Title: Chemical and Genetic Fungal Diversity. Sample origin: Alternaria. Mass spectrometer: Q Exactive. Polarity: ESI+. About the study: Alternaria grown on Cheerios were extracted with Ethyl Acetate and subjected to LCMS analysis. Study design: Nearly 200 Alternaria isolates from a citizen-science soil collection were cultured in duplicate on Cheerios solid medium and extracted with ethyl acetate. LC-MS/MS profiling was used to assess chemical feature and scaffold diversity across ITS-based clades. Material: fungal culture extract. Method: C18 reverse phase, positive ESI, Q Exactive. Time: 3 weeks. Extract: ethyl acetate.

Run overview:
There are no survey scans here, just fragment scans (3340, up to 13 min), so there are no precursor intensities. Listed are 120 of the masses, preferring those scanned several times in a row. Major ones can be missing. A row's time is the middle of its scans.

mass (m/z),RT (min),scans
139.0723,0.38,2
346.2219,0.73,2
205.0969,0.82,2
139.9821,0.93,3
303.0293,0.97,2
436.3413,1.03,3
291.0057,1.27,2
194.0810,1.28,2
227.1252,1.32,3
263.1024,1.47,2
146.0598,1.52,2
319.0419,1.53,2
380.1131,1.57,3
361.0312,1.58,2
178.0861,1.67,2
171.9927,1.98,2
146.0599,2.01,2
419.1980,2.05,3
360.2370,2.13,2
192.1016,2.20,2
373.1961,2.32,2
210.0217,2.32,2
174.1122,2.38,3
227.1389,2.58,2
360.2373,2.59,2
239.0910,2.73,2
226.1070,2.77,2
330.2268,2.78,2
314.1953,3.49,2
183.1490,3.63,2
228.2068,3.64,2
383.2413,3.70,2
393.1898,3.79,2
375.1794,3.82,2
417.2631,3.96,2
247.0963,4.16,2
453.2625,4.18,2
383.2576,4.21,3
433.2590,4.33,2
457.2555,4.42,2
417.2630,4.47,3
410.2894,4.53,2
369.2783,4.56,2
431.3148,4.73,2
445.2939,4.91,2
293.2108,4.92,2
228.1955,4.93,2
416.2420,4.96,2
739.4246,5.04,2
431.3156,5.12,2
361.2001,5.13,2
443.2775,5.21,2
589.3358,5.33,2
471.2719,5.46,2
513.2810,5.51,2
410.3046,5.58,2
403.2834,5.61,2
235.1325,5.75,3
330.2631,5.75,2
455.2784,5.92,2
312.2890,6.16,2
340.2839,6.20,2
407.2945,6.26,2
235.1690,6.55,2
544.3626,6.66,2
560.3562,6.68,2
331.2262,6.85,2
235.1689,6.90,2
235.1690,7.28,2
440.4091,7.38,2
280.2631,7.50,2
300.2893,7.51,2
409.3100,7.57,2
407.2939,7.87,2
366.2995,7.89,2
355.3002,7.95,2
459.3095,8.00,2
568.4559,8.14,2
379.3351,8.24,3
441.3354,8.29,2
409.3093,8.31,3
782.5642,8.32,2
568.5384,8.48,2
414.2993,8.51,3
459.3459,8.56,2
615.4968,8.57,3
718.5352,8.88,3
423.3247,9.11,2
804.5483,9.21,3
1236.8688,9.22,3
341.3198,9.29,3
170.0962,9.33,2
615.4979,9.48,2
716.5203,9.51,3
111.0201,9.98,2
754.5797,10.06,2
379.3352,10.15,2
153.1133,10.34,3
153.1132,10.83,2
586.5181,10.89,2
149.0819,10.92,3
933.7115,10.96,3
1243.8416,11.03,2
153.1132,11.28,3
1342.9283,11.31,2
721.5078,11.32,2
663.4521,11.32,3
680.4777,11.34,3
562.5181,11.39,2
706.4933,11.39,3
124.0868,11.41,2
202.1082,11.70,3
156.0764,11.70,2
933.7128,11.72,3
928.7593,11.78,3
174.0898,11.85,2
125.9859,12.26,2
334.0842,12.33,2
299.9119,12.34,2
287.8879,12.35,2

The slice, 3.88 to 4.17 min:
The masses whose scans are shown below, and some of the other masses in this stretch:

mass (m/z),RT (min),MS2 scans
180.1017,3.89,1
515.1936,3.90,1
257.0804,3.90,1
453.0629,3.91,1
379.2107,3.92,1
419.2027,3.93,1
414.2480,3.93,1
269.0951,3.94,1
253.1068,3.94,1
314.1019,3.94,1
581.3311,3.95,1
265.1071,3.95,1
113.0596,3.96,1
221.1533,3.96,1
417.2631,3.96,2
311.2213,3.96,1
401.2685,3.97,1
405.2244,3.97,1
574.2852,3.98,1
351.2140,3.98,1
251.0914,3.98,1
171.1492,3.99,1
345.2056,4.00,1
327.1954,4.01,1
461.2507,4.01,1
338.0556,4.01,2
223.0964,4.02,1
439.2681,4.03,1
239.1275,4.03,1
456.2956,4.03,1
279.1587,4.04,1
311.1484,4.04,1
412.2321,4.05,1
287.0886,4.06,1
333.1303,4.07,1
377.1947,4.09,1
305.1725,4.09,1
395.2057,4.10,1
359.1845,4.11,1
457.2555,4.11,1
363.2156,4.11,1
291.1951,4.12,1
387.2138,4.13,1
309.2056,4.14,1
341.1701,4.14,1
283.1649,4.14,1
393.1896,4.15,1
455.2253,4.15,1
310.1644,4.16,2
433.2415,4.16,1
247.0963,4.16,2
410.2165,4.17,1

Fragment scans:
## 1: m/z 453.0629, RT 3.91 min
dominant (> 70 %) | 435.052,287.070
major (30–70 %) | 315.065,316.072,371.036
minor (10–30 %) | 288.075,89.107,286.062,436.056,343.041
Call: Likely formula C23H16O8S ([M+H]+, ion C23H17O8S+). (p = 0.75)

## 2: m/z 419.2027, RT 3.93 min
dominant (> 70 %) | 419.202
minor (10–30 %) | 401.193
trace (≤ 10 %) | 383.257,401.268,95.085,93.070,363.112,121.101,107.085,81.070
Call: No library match. No formula scored well. Losses from the precursor: H2O to 401.193. Fragments with one fitting formula: 107.085 C8H11+, 95.085 C7H11+, 93.070 C7H9+, 81.070 C6H9+.

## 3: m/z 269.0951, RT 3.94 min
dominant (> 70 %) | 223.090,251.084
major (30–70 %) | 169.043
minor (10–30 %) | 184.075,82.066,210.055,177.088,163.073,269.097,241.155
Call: Best ion formula, uncertain: C12H17N2O3S+. This spectrum alone may not be enough to confirm it. (p = 0.70)

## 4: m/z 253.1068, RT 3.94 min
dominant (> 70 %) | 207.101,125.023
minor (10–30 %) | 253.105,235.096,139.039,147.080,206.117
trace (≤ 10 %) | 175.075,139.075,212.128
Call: Likely formula C13H16O5 ([M+H]+, ion C13H17O5+). (p = 0.96)

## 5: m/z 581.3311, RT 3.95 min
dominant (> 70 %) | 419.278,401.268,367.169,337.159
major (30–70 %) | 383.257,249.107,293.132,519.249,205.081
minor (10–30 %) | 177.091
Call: Composition C31H49O10+; not identified further.

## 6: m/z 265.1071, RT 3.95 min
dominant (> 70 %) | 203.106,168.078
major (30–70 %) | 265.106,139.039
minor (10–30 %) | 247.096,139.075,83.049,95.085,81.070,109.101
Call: Composition C14H17O5+; not identified further. (p = 1.00)

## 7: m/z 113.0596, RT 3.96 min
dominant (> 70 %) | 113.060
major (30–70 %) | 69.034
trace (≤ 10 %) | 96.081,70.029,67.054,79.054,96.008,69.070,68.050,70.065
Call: Composition C6H9O2+; not identified further. (p = 1.00).
Possible structures for C6H10O3 [M+H-H2O]+ (probability): (Hydroxyethyl)methacrylate, C=C(C)C(=O)OCCO (0.39); not listed (0.61)

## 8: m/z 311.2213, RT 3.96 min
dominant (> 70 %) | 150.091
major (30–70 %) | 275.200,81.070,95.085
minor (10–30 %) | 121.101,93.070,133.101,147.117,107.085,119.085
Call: Composition C18H31O4+; not identified further. (p = 1.00)

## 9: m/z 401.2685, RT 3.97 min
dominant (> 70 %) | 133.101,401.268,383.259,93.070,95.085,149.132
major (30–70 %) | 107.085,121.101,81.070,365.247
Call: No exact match. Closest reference: terpestacin, CC1=CCC2(C)C(=O)C(O)=C(C(C)CO)C2CC=C(C)C(O)CCC(C)=CCC1 ([M+H-H2O]+ 385.2737), shifted by +15.9949 (+O). Ion formula C25H37O4+. The link is tentative.

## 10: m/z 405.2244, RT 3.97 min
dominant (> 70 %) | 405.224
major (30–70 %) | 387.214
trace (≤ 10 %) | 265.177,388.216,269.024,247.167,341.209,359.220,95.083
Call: Likely formula C21H34O6 ([M+Na]+, ion C21H34NaO6+). (p = 0.91) Likely class: Prenol lipids.

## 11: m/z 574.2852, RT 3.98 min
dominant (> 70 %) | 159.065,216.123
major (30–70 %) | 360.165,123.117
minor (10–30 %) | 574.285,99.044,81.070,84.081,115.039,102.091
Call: Best ion formula, uncertain: C27H44NO12+. (p = 0.78)

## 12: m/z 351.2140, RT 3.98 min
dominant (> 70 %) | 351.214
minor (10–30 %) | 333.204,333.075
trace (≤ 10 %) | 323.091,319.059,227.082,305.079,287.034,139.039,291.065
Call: Best ion formula, uncertain: C18H32NaO5+. This scan alone may not settle the call.

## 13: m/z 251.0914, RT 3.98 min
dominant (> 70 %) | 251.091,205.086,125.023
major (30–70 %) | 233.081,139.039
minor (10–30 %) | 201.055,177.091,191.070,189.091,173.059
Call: Likely formula C13H14O5 ([M+H]+, ion C13H15O5+). (p = 0.96)

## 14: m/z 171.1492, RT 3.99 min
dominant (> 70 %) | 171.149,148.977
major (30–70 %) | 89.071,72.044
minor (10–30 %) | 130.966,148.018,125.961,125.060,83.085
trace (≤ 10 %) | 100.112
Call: Best ion formula, uncertain: C9H19N2O+.

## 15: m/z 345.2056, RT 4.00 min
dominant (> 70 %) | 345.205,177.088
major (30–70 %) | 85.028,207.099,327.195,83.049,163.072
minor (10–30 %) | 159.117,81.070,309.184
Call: Composition C21H29O4+; not identified further. This scan alone may not settle the call. (p = 0.98)

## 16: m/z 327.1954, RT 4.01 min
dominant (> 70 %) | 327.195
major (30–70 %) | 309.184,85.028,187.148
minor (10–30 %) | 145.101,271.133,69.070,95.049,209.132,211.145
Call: Composition C21H27O3+; not identified further. (p = 1.00)

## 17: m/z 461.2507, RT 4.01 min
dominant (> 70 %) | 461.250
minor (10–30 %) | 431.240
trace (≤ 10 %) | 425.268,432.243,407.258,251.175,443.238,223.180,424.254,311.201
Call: Best ion formula, uncertain: C24H38NaO7+. This scan alone may not settle the call. (p = 0.81)

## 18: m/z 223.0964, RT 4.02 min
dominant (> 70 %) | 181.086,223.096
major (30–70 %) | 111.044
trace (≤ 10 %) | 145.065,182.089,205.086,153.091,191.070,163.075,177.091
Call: Composition C12H15O4+; not identified further. (p = 1.00)

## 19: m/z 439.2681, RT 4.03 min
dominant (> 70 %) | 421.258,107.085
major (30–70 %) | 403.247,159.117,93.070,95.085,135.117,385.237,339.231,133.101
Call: Composition C24H39O7+; not identified further. (p = 0.98)

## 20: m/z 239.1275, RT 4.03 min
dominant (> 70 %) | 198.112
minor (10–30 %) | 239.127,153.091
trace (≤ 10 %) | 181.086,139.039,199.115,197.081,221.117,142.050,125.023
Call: Likely formula C13H18O4 ([M+H]+, ion C13H19O4+). Much of the strong signal is not assigned to this ion.

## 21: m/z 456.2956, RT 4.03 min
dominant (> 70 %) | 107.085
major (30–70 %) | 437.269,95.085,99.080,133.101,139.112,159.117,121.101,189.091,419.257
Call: Likely formula C24H38O7 ([M+NH4]+, ion C24H42NO7+). (p = 0.95)

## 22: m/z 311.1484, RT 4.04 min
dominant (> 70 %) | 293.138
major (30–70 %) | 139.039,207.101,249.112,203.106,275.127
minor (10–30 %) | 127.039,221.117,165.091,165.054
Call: Likely formula C16H22O6 ([M+H]+, ion C16H23O6+). (p = 0.87).
Possible structures for C16H22O6 [M+H]+ (probability): O=C(O)CCCCCCCCC(=O)c1c(O)cc(O)cc1O (in silico) (0.09); Cc1cc(O)c(C(=O)CCCCCCCCC(=O)O)c(=O)o1 (in silico) (0.03); not listed (0.88)

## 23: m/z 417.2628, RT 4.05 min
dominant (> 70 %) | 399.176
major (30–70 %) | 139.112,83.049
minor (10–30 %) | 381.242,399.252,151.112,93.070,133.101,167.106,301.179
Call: Best ion formula, uncertain: C25H37O5+. (p = 0.81)

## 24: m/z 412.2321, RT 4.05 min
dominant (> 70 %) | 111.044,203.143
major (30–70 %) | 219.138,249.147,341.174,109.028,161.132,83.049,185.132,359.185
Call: Likely formula C21H30O7 ([M+NH4]+, ion C21H34NO7+). (p = 0.97)

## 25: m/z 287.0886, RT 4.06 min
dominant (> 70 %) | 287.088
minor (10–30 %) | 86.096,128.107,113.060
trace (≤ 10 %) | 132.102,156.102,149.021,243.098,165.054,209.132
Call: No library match. No formula scored well. Fragments with one fitting formula: 156.102 C8H14NO2+, 132.102 C6H14NO2+, 128.107 C7H14NO+, 113.060 C6H9O2+, 86.096 C5H12N+.

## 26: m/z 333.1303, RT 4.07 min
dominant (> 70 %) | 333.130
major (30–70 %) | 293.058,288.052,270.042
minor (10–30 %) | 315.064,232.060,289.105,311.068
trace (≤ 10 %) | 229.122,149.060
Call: Comes out with scan 22, and the two masses fit one molecule, C16H22O6, as [M+H]+ there and [M+Na]+ here. The ion is then C16H22NaO6+.

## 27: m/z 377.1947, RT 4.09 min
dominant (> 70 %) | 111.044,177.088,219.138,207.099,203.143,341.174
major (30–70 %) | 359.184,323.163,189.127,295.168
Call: Appears at about the same time as scan 24, and the two masses fit one molecule, C21H30O7, as [M+NH4]+ there and [M+H-H2O]+ here. So this ion is probably C21H29O6+.

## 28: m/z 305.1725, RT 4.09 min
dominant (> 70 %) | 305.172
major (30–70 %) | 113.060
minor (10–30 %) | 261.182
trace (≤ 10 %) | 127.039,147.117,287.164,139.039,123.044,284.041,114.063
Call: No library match. No formula scored well. Losses from the precursor: CO2 to 261.182. Fragments with one fitting formula: 147.117 C11H15+, 139.039 C7H7O3+, 127.039 C6H7O3+, 123.044 C7H7O2+, 113.060 C6H9O2+.

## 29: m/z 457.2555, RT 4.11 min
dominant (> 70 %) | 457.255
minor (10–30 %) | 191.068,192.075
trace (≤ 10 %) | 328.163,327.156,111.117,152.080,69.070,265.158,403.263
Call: Likely formula C25H38O6 ([M+Na]+, ion C25H38NaO6+). (p = 0.80)

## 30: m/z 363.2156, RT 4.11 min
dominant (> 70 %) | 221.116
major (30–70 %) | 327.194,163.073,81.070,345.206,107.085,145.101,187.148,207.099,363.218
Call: Likely formula C21H30O5 ([M+H]+, ion C21H31O5+). (p = 0.84)

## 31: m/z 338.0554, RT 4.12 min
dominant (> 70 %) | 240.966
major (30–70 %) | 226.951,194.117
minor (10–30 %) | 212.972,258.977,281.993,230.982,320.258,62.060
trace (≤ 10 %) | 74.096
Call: Likely inorganic or metal-containing ion. This scan alone may not settle the call. (p = 0.78)

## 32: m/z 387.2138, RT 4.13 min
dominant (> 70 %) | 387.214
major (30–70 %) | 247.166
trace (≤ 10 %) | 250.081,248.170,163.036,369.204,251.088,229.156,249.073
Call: Likely formula C21H32O5 ([M+Na]+, ion C21H32NaO5+). (p = 0.95).
Possible structures for C21H32O5 [M+Na]+ (probability): Talarolutin B, CC1CC(=O)C2=C(O1)OC1(C)CCC3C(C)(C)C(O)CC(O)C3(C)C1C2 (0.21); Tricycloalternarene 6a, CC(CCC(O)C(C)(C)O)C1=CCC2(C)OC3=C(CC12)C(=O)CCC3O (0.11); Tricycloalternarene E, CC(CO)CCCC(C)C1=CCC2(C)OC3=C(CC12O)C(=O)C(O)CC3 (0.11); Tricycloalternarene 6b, CC(CCC(O)C(C)(C)O)C1=CCC2(C)OC3=C(CC12)C(=O)C(O)CC3 (0.08); not listed (0.49)

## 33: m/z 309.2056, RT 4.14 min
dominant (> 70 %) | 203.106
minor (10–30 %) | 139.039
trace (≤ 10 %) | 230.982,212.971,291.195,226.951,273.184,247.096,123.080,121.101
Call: Best ion formula, uncertain: C18H29O4+. Much of the strong signal is not assigned to this ion.

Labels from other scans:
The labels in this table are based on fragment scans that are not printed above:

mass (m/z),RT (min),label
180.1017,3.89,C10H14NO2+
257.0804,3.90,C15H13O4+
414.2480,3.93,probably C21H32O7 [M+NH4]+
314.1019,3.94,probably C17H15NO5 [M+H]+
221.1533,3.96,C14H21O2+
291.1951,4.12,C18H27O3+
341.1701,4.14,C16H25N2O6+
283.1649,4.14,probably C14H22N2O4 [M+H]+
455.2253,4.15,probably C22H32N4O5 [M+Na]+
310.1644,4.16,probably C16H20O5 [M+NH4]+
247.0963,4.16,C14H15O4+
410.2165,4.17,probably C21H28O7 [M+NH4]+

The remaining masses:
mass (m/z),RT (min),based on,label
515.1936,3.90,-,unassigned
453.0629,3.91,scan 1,probably C23H16O8S [M+H]+
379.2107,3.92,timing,probably [M+H-H2O]+ of the molecule that gives 414.2480 (C21H32O7)
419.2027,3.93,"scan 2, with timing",probably [M+Na]+ of the molecule that gives 414.2480 (C21H32O7)
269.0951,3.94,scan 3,tentatively C12H17N2O3S+
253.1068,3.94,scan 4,probably C13H16O5 [M+H]+
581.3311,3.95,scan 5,probably C31H49O10+
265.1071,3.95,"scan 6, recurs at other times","C14H17O5+ (perhaps background, or a peak's tail)"
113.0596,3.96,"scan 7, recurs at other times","C6H9O2+ (perhaps background, or a peak's tail)"
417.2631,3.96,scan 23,tentatively C25H37O5+
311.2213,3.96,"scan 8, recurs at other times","C18H31O4+ (perhaps background, or a peak's tail)"
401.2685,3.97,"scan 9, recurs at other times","C25H37O4+ (perhaps background, or a peak's tail)"
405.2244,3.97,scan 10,probably C21H34O6 [M+Na]+
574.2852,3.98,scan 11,tentatively C27H44NO12+
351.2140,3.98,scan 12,tentatively C18H32NaO5+
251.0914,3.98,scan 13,probably C13H14O5 [M+H]+
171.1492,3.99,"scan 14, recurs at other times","tentatively C9H19N2O+ (perhaps background, or a peak's tail)"
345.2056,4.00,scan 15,probably C21H29O4+
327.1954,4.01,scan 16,C21H27O3+
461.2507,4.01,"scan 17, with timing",probably [M+Na]+ of the molecule that gives 456.2956 (C24H38O7)
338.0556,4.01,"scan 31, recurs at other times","probably an inorganic or metal-containing ion (perhaps background, or a peak's tail)"
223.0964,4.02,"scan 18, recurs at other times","C12H15O4+ (perhaps background, or a peak's tail)"
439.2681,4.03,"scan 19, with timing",probably [M+H]+ of the molecule that gives 456.2956 (C24H38O7)
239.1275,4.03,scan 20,probably C13H18O4 [M+H]+ (the spectrum may be mixed)
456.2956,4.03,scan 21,probably C24H38O7 [M+NH4]+
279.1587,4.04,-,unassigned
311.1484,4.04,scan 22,probably C16H22O6 [M+H]+
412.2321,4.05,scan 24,probably C21H30O7 [M+NH4]+
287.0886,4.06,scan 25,unassigned
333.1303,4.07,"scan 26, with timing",probably [M+Na]+ of the molecule that gives 311.1484 (C16H22O6)
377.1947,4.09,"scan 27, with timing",probably [M+H-H2O]+ of the molecule that gives 412.2321 (C21H30O7)
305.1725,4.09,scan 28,unassigned
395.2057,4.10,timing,probably [M+H]+ of the molecule that gives 412.2321 (C21H30O7)
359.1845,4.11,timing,probably [M+H-2H2O]+ of the molecule that gives 412.2321 (C21H30O7)
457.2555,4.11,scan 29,probably C25H38O6 [M+Na]+
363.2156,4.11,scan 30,probably C21H30O5 [M+H]+
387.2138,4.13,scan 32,probably C21H32O5 [M+Na]+
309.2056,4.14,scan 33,tentatively C18H29O4+ (the spectrum may be mixed)
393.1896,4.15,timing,probably [M+H]+ of the molecule that gives 410.2165 (C21H28O7)
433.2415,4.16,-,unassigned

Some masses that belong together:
- At 3.93 min, 3 masses probably come from one molecule, C21H32O7: 414.2480 [M+NH4]+, 419.2027 [M+Na]+ and 379.2107 [M+H-H2O]+.
- At 4.03 min, 3 masses probably come from one molecule, C24H38O7: 456.2956 [M+NH4]+, 439.2681 [M+H]+ and 461.2507 [M+Na]+.
- At 4.04 min, 2 masses probably come from one molecule, C16H22O6: 311.1484 [M+H]+ and 333.1303 [M+Na]+.
- At 4.05 min, 4 masses probably come from one molecule, C21H30O7: 412.2321 [M+NH4]+, 395.2057 [M+H]+, 377.1947 [M+H-H2O]+ and 359.1845 [M+H-2H2O]+.
- At 4.17 min, 2 masses probably come from one molecule, C21H28O7: 410.2165 [M+NH4]+ and 393.1896 [M+H]+.